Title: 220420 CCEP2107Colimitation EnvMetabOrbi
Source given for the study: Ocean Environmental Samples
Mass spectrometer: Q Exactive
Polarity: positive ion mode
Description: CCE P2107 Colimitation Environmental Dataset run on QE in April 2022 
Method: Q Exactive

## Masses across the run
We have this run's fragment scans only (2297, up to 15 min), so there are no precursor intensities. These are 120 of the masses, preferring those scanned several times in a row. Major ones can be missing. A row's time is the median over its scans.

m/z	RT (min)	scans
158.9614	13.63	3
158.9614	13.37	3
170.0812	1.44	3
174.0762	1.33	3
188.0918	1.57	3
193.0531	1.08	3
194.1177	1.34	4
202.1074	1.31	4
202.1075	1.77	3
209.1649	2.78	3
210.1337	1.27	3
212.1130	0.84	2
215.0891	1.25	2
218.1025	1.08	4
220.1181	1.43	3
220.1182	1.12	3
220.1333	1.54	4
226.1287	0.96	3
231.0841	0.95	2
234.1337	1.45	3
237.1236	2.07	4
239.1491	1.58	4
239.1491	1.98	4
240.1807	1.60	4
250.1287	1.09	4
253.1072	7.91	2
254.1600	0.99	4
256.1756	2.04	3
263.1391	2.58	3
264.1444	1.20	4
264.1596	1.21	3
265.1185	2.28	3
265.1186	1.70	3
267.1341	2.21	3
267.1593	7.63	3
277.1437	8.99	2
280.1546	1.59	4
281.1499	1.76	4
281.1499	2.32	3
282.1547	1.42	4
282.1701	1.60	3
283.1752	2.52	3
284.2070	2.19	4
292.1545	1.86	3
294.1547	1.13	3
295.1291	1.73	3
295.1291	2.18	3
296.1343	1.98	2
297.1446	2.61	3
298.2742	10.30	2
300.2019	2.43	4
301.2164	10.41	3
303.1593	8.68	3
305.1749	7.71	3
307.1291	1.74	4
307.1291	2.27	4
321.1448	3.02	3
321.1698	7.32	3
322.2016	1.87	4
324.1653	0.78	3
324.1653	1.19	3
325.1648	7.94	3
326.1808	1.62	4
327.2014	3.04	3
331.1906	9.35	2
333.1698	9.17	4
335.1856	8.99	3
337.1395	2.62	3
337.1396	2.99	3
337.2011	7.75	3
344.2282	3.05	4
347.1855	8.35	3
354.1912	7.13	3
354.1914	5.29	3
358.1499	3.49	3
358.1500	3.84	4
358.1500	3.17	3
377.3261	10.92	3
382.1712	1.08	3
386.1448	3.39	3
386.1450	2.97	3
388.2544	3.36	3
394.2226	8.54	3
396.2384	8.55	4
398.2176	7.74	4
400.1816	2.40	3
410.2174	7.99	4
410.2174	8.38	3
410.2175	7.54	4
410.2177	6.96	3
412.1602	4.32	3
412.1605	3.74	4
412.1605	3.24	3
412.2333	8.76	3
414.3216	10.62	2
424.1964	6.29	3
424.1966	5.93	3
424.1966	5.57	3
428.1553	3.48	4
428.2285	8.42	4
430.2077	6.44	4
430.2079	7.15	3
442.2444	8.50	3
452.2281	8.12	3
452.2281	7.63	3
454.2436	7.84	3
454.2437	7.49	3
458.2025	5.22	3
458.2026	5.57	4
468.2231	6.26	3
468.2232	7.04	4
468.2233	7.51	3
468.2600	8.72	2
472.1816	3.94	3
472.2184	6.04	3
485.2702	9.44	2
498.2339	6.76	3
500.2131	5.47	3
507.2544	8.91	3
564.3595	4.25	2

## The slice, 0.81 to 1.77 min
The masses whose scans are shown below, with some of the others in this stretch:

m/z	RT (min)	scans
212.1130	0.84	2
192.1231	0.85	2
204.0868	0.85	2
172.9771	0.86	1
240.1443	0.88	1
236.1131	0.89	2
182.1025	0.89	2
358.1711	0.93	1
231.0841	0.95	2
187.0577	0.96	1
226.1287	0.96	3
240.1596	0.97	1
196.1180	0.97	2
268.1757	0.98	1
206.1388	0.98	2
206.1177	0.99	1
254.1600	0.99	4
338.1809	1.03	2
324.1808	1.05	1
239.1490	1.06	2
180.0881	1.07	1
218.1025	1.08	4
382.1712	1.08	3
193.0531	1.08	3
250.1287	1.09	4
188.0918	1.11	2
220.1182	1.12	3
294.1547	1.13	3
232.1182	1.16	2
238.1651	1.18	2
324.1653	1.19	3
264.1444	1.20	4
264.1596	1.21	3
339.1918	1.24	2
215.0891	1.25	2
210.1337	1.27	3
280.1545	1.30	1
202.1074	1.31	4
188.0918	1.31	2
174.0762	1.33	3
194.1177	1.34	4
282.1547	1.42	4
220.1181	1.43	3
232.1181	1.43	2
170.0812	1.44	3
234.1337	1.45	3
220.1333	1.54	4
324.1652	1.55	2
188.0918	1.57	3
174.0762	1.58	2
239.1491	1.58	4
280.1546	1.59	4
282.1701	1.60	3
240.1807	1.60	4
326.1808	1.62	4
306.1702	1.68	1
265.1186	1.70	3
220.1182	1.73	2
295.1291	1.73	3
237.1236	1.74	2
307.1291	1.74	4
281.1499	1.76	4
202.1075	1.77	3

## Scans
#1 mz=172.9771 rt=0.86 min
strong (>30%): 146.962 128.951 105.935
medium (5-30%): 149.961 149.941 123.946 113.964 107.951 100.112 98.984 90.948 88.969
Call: Reads as inorganic or metal-containing ion.

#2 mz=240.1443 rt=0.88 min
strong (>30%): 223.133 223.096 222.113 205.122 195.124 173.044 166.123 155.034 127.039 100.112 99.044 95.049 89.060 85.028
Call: Best ion formula, uncertain: C9H22NO6+. The call may need more than this one scan.
Peak assignments: m/z 85.028 C4H5O2+; m/z 89.060 C4H9O2+; m/z 95.049 C6H7O+; m/z 99.044 C5H7O2+; m/z 127.039 C6H7O3+

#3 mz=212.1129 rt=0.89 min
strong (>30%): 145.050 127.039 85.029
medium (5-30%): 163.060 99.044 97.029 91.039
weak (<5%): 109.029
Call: Tentatively Methyl beta-galactoside, COC1OC(CO)C(O)C(O)C1O or a related isomer (C7H14O6, [M+NH4]+). Likely class: Organooxygen compounds.
Peak assignments: m/z 85.029 C4H5O2+; m/z 91.039 C3H7O3+; m/z 97.029 C5H5O2+; m/z 99.044 C5H7O2+; m/z 109.029 C6H5O2+; m/z 127.039 C6H7O3+; m/z 145.050 C6H9O4+; m/z 163.060 C6H11O5+

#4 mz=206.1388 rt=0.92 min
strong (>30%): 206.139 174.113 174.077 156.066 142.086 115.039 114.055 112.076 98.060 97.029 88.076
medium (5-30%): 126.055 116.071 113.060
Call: Tentatively 4-(dimethylamino)-2-methoxy-6-methyloxane-3,5-diol, COC1OC(C)C(O)C(N(C)C)C1O or a related isomer (C9H19NO4, [M+H]+).
Chance of each structure for C9H19NO4 [M+H]+: 4-(dimethylamino)-2-methoxy-6-methyloxane-3,5-diol, COC1OC(C)C(O)C(N(C)C)C1O, p=18%; other, p=82%
Peak assignments: m/z 88.076 C4H10NO+; m/z 97.029 C5H5O2+; m/z 98.060 C5H8NO+; m/z 112.076 C6H10NO+; m/z 113.060 C6H9O2+; m/z 116.071 C5H10NO2+ (C4H10O2 lost); m/z 126.055 C6H8NO2+; m/z 142.086 C7H12NO2+; m/z 174.113 C8H16NO3+ (CH4O lost); m/z 206.139 C9H20NO4+ precursor

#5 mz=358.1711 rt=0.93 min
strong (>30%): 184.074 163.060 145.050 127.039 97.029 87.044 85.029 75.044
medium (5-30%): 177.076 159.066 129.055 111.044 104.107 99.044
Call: Fragments with one fitting formula: 163.060 C6H11O5+, 145.050 C6H9O4+, 129.055 C6H9O3+, 127.039 C6H7O3+, 111.044 C6H7O2+, 104.107 C5H14NO+, 99.044 C5H7O2+, 97.029 C5H5O2+, 87.044 C4H7O2+, 85.029 C4H5O2+, 75.044 C3H7O2+.

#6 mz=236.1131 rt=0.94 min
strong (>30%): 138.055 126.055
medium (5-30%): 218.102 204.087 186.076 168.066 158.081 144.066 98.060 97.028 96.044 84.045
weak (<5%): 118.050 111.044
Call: Likely Methyl 2-acetamido-2-deoxy-glucopyranoside, COC1OC(CO)C(O)C(O)C1NC(C)=O or a close isomer (C9H17NO6, [M+H]+). Likely class: Organooxygen compounds.
Peak assignments: m/z 84.045 C4H6NO+; m/z 96.044 C5H6NO+; m/z 97.028 C5H5O2+; m/z 98.060 C5H8NO+; m/z 111.044 C6H7O2+; m/z 118.050 C4H8NO3+; m/z 126.055 C6H8NO2+; m/z 138.055 C7H8NO2+; m/z 144.066 C6H10NO3+ (C3H8O3 lost); m/z 158.081 C7H12NO3+ (C2H6O3 lost); m/z 168.066 C8H10NO3+; m/z 186.076 C8H12NO4+; m/z 204.087 C8H14NO5+ (CH4O lost); m/z 218.102 C9H16NO5+ (H2O lost)

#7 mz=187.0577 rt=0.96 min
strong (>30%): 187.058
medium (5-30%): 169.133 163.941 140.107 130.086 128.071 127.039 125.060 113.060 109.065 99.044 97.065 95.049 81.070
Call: Ion formula C6H12NaO5+; adduct and structure open. This scan alone may not settle the call.

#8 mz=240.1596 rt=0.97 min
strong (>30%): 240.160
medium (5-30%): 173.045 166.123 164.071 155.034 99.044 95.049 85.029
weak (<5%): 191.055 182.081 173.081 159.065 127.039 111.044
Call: C13H22NO3+; most likely C13H21NO3 as [M+H]+. No structure assigned. This scan alone may not settle the call.
Peak assignments: m/z 85.029 C4H5O2+; m/z 95.049 C6H7O+; m/z 99.044 C5H7O2+; m/z 111.044 C6H7O2+; m/z 127.039 C6H7O3+; m/z 166.123 C10H16NO+ (C3H6O2 lost); m/z 182.081 C9H12NO3+ (C4H10 lost); m/z 240.160 C13H22NO3+ precursor

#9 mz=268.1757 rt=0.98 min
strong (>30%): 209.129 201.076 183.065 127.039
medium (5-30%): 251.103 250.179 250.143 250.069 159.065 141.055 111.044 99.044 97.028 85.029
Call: Best ion formula, uncertain: C11H26NO6+. The call may need more than this one scan.

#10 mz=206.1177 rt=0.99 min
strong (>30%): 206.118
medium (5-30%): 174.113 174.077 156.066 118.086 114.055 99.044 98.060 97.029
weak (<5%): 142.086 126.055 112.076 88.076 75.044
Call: Best ion formula, uncertain: C12H16NO2+.
Peak assignments: m/z 75.044 C3H7O2+; m/z 88.076 C4H10NO+; m/z 97.029 C5H5O2+; m/z 98.060 C5H8NO+; m/z 99.044 C5H7O2+; m/z 112.076 C6H10NO+ (C6H6O lost); m/z 114.055 C5H8NO2+ (C7H8 lost); m/z 118.086 C5H12NO2+ (C7H4 lost); m/z 126.055 C6H8NO2+ (C6H8 lost); m/z 142.086 C7H12NO2+ (C5H4 lost); m/z 206.118 C12H16NO2+ precursor

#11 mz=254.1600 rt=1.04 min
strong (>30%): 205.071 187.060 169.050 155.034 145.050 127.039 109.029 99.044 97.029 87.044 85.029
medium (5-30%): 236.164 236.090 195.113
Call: Best ion formula, uncertain: C10H24NO6+. The call may need more than this one scan.

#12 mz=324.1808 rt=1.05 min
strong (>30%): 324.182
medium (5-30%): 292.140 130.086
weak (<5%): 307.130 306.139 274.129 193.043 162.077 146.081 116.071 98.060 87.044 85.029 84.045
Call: Best ion formula, uncertain: C17H26NO5+. This scan alone may not settle the call.
Peak assignments: m/z 84.045 C4H6NO+; m/z 85.029 C4H5O2+; m/z 87.044 C4H7O2+; m/z 98.060 C5H8NO+; m/z 116.071 C5H10NO2+; m/z 130.086 C6H12NO2+; m/z 146.081 C6H12NO3+; m/z 162.077 C6H12NO4+; m/z 324.182 C17H26NO5+ precursor

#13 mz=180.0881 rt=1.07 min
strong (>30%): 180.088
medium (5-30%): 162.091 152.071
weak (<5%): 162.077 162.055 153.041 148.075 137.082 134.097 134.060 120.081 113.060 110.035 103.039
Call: C7H10N5O+; most likely C7H9N5O as [M+H]+. No structure assigned.

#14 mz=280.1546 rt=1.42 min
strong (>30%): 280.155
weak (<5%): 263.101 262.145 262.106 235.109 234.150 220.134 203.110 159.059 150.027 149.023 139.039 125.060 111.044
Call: Best ion formula, uncertain: C15H22NO4+.
Peak assignments: m/z 111.044 C6H7O2+; m/z 125.060 C7H9O2+; m/z 139.039 C7H7O3+; m/z 149.023 C8H5O3+; m/z 220.134 C13H18NO2+ (C2H4O2 lost); m/z 234.150 C14H20NO2+ (CH2O2 lost); m/z 262.145 C15H20NO3+ (H2O lost); m/z 280.155 C15H22NO4+ precursor

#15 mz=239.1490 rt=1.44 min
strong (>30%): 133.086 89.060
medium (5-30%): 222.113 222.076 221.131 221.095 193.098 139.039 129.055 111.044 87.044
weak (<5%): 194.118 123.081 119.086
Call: Ranked ion formulas (unconfirmed): C10H23O6+ 0.48. Fragments with one fitting formula: 133.086 C6H13O3+, 89.060 C4H9O2+.

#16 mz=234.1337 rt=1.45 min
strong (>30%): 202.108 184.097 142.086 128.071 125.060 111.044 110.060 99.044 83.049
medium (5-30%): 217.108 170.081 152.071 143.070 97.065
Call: Tentatively N-(4-hydroxy-2,5-dimethoxy-6-methyloxan-3-yl)acetamide, COC1OC(C)C(OC)C(O)C1NC(C)=O or a related isomer (C10H19NO5, [M+H]+). Likely class: Organooxygen compounds.
Peak assignments: m/z 83.049 C5H7O+; m/z 97.065 C6H9O+; m/z 99.044 C5H7O2+; m/z 110.060 C6H8NO+; m/z 111.044 C6H7O2+; m/z 125.060 C7H9O2+; m/z 128.071 C6H10NO2+; m/z 142.086 C7H12NO2+ (C3H8O3 lost); m/z 143.070 C7H11O3+ (C3H9NO2 lost); m/z 152.071 C8H10NO2+; m/z 170.081 C8H12NO3+; m/z 184.097 C9H14NO3+; m/z 202.108 C9H16NO4+ (CH4O lost); m/z 217.108 C10H17O5+ (NH3 lost)

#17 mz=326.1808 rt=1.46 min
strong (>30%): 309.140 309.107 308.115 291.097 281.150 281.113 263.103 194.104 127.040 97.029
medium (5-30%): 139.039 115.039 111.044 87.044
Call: Fragments with one fitting formula: 127.040 C6H7O3+, 115.039 C5H7O3+, 111.044 C6H7O2+, 97.029 C5H5O2+, 87.044 C4H7O2+.

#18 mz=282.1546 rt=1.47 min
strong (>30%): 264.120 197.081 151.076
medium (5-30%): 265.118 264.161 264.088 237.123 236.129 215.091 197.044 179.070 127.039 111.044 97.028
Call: Best ion formula, uncertain: C11H24NO7+.
Peak assignments: m/z 97.028 C5H5O2+; m/z 111.044 C6H7O2+; m/z 127.039 C6H7O3+; m/z 151.076 C9H11O2+; m/z 179.070 C10H11O3+; m/z 197.081 C10H13O4+; m/z 215.091 C10H15O5+

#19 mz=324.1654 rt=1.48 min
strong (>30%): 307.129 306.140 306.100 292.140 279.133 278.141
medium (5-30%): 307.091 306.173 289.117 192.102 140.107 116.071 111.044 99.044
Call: C13H26NO8+; most likely C13H25NO8 as [M+H]+. No structure assigned. Likely class: Organooxygen compounds. This scan alone may not settle the call.
Peak assignments: m/z 99.044 C5H7O2+; m/z 111.044 C6H7O2+; m/z 116.071 C5H10NO2+; m/z 140.107 C8H14NO+; m/z 192.102 C11H14NO2+; m/z 292.140 C12H22NO7+ (CH4O lost)

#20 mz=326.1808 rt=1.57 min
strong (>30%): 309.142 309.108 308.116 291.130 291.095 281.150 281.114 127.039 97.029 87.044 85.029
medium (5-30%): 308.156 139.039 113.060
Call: Best ion formula, uncertain: C13H28NO8+. The call may need more than this one scan.

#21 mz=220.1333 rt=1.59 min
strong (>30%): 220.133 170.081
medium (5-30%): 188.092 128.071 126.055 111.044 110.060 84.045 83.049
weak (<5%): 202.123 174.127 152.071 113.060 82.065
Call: C13H18NO2+; most likely C13H17NO2 as [M+H]+. No structure assigned.
Peak assignments: m/z 82.065 C5H8N+; m/z 83.049 C5H7O+; m/z 84.045 C4H6NO+; m/z 110.060 C6H8NO+; m/z 111.044 C6H7O2+; m/z 113.060 C6H9O2+; m/z 126.055 C6H8NO2+ (C7H10 lost); m/z 128.071 C6H10NO2+ (C7H8 lost); m/z 152.071 C8H10NO2+ (C5H8 lost); m/z 174.127 C12H16N+ (CH2O2 lost); m/z 202.123 C13H16NO+ (H2O lost); m/z 220.133 C13H18NO2+ precursor

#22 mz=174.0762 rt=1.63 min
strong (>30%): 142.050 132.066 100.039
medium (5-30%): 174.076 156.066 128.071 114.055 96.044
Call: C7H12NO4+; most likely C7H11NO4 as [M+H]+. No structure assigned.
Peak assignments: m/z 96.044 C5H6NO+ (C2H6O3 lost); m/z 100.039 C4H6NO2+ (C3H6O2 lost); m/z 114.055 C5H8NO2+ (C2H4O2 lost); m/z 128.071 C6H10NO2+ (CH2O2 lost); m/z 132.066 C5H10NO3+ (C2H2O lost); m/z 142.050 C6H8NO3+ (CH4O lost); m/z 156.066 C7H10NO3+ (H2O lost); m/z 174.076 C7H12NO4+ precursor

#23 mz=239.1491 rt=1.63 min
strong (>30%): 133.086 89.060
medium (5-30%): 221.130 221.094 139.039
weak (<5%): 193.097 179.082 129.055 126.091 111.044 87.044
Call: Ranked ion formulas (unconfirmed): C10H23O6+ 0.56. Top candidate: [M+H]+ of C10H22O6. Under C10H23O6+: assigned product ions: 133.086 C6H13O3+, 129.055 C6H9O3+, 111.044 C6H7O2+, 89.060 C4H9O2+, 87.044 C4H7O2+.

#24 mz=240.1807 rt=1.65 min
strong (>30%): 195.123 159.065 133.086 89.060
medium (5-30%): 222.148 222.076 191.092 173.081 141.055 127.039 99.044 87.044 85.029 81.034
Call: C10H26NO5+; most likely C10H22O5 as [M+NH4]+. No structure assigned. This scan alone may not settle the call.
Peak assignments: m/z 81.034 C5H5O+; m/z 85.029 C4H5O2+; m/z 87.044 C4H7O2+; m/z 89.060 C4H9O2+; m/z 99.044 C5H7O2+; m/z 195.123 C8H19O5+ (C2H7N lost)

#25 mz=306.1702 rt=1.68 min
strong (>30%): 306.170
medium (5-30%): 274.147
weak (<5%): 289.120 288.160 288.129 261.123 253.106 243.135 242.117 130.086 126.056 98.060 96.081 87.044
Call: Best ion formula, uncertain: C17H24NO4+.
Peak assignments: m/z 87.044 C4H7O2+; m/z 96.081 C6H10N+; m/z 98.060 C5H8NO+; m/z 126.056 C6H8NO2+; m/z 130.086 C6H12NO2+; m/z 242.117 C15H16NO2+; m/z 288.160 C17H22NO3+ (H2O lost); m/z 306.170 C17H24NO4+ precursor

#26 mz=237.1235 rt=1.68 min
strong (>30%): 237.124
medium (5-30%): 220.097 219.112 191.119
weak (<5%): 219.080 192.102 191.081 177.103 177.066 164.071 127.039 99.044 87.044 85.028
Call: C12H17N2O3+; most likely C12H16N2O3 as [M+H]+. No structure assigned.
Chance of each structure for C12H16N2O3 [M+H]+: Cyclobarbital, CCC1(C2=CCCCC2)C(=O)NC(=O)NC1=O, p=13%; other, p=87%
Peak assignments: m/z 85.028 C4H5O2+; m/z 87.044 C4H7O2+; m/z 99.044 C5H7O2+; m/z 127.039 C6H7O3+; m/z 164.071 C9H10NO2+ (C3H7NO lost); m/z 177.066 C9H9N2O2+ (C3H8O lost); m/z 177.103 C10H13N2O+ (C2H4O2 lost); m/z 191.081 C10H11N2O2+ (C2H6O lost); m/z 191.119 C11H15N2O+ (CH2O2 lost); m/z 192.102 C11H14NO2+ (CH3NO lost); m/z 219.112 C12H15N2O2+ (H2O lost); m/z 220.097 C12H14NO3+ (NH3 lost); m/z 237.124 C12H17N2O3+ precursor

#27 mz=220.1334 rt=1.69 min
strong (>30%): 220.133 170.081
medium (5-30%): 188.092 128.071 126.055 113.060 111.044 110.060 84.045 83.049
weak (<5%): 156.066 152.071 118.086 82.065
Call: Ion formula C13H18NO2+; adduct and structure open. Possibly formed in the source.
Peak assignments: m/z 82.065 C5H8N+; m/z 83.049 C5H7O+; m/z 84.045 C4H6NO+; m/z 110.060 C6H8NO+; m/z 111.044 C6H7O2+; m/z 113.060 C6H9O2+; m/z 118.086 C5H12NO2+; m/z 126.055 C6H8NO2+ (C7H10 lost); m/z 128.071 C6H10NO2+ (C7H8 lost); m/z 152.071 C8H10NO2+ (C5H8 lost); m/z 220.133 C13H18NO2+ precursor

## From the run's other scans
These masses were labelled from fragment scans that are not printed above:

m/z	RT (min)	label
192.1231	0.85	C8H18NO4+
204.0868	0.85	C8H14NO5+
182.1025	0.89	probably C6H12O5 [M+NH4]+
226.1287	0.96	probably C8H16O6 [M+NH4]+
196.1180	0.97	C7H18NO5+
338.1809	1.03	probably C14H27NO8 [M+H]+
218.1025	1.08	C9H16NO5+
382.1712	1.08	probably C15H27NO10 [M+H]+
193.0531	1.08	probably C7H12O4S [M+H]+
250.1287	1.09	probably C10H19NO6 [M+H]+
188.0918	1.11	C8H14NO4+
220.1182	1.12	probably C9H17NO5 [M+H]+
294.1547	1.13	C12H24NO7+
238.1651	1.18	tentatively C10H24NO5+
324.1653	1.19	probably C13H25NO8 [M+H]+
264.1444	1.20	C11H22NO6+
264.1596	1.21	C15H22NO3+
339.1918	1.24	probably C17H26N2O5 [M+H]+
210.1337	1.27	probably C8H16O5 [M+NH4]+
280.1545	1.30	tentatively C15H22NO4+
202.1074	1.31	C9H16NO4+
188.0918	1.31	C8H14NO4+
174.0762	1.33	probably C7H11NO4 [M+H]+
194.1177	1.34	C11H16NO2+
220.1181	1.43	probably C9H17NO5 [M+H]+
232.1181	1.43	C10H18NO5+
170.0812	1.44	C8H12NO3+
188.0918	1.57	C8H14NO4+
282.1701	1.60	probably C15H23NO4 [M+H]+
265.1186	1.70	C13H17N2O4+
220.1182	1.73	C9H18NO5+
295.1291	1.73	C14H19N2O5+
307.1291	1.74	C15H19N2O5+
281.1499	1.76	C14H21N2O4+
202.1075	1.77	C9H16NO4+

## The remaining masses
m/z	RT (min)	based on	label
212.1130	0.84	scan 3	tentatively Methyl beta-galactoside or an isomer, C7H14O6 [M+NH4]+
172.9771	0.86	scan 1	probably an inorganic or metal-containing ion
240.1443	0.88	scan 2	tentatively C9H22NO6+
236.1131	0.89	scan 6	likely Methyl 2-acetamido-2-deoxy-glucopyranoside or an isomer, C9H17NO6 [M+H]+
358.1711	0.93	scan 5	no label
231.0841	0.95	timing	probably [M+Na]+ of the molecule that gives 226.1287 (C8H16O6)
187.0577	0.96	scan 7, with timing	probably [M+Na]+ of the molecule that gives 182.1025 (C6H12O5)
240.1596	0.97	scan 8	probably C13H21NO3 [M+H]+
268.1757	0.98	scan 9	tentatively C11H26NO6+
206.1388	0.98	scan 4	tentatively 4-(dimethylamino)-2-methoxy-6-methyloxane-3,5-diol or an isomer, C9H19NO4 [M+H]+
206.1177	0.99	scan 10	tentatively C12H16NO2+
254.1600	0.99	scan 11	tentatively C10H24NO6+
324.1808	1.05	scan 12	tentatively C17H26NO5+
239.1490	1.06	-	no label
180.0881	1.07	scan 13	probably C7H9N5O [M+H]+
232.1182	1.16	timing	probably [M+H-H2O]+ of the molecule that gives 250.1287 (C10H19NO6)
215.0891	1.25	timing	probably [M+Na]+ of the molecule that gives 210.1337 (C8H16O5)
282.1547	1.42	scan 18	tentatively C11H24NO7+
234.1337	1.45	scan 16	tentatively N-(4-hydroxy-2,5-dimethoxy-6-methyloxan-3-yl)acetamide or an isomer, C10H19NO5 [M+H]+
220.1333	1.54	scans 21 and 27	probably C13H17NO2 [M+H]+
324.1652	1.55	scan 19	probably C13H25NO8 [M+H]+
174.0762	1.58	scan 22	probably C7H11NO4 [M+H]+
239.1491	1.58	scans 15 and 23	no label
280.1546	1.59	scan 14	tentatively C15H22NO4+
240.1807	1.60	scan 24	probably C10H22O5 [M+NH4]+
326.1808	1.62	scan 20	tentatively C13H28NO8+
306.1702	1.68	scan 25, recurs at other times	tentatively C17H24NO4+ (perhaps background, or a peak's tail)
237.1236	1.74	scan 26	probably C12H16N2O3 [M+H]+

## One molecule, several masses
- At 0.89 min, 2 masses probably come from one molecule, C6H12O5: 182.1025 [M+NH4]+ and 187.0577 [M+Na]+.
- At 0.96 min, 2 masses probably come from one molecule, C8H16O6: 226.1287 [M+NH4]+ and 231.0841 [M+Na]+.
- At 1.09 min, 2 masses probably come from one molecule, C10H19NO6: 250.1287 [M+H]+ and 232.1182 [M+H-H2O]+.
- At 1.27 min, 2 masses probably come from one molecule, C8H16O5: 210.1337 [M+NH4]+ and 215.0891 [M+Na]+.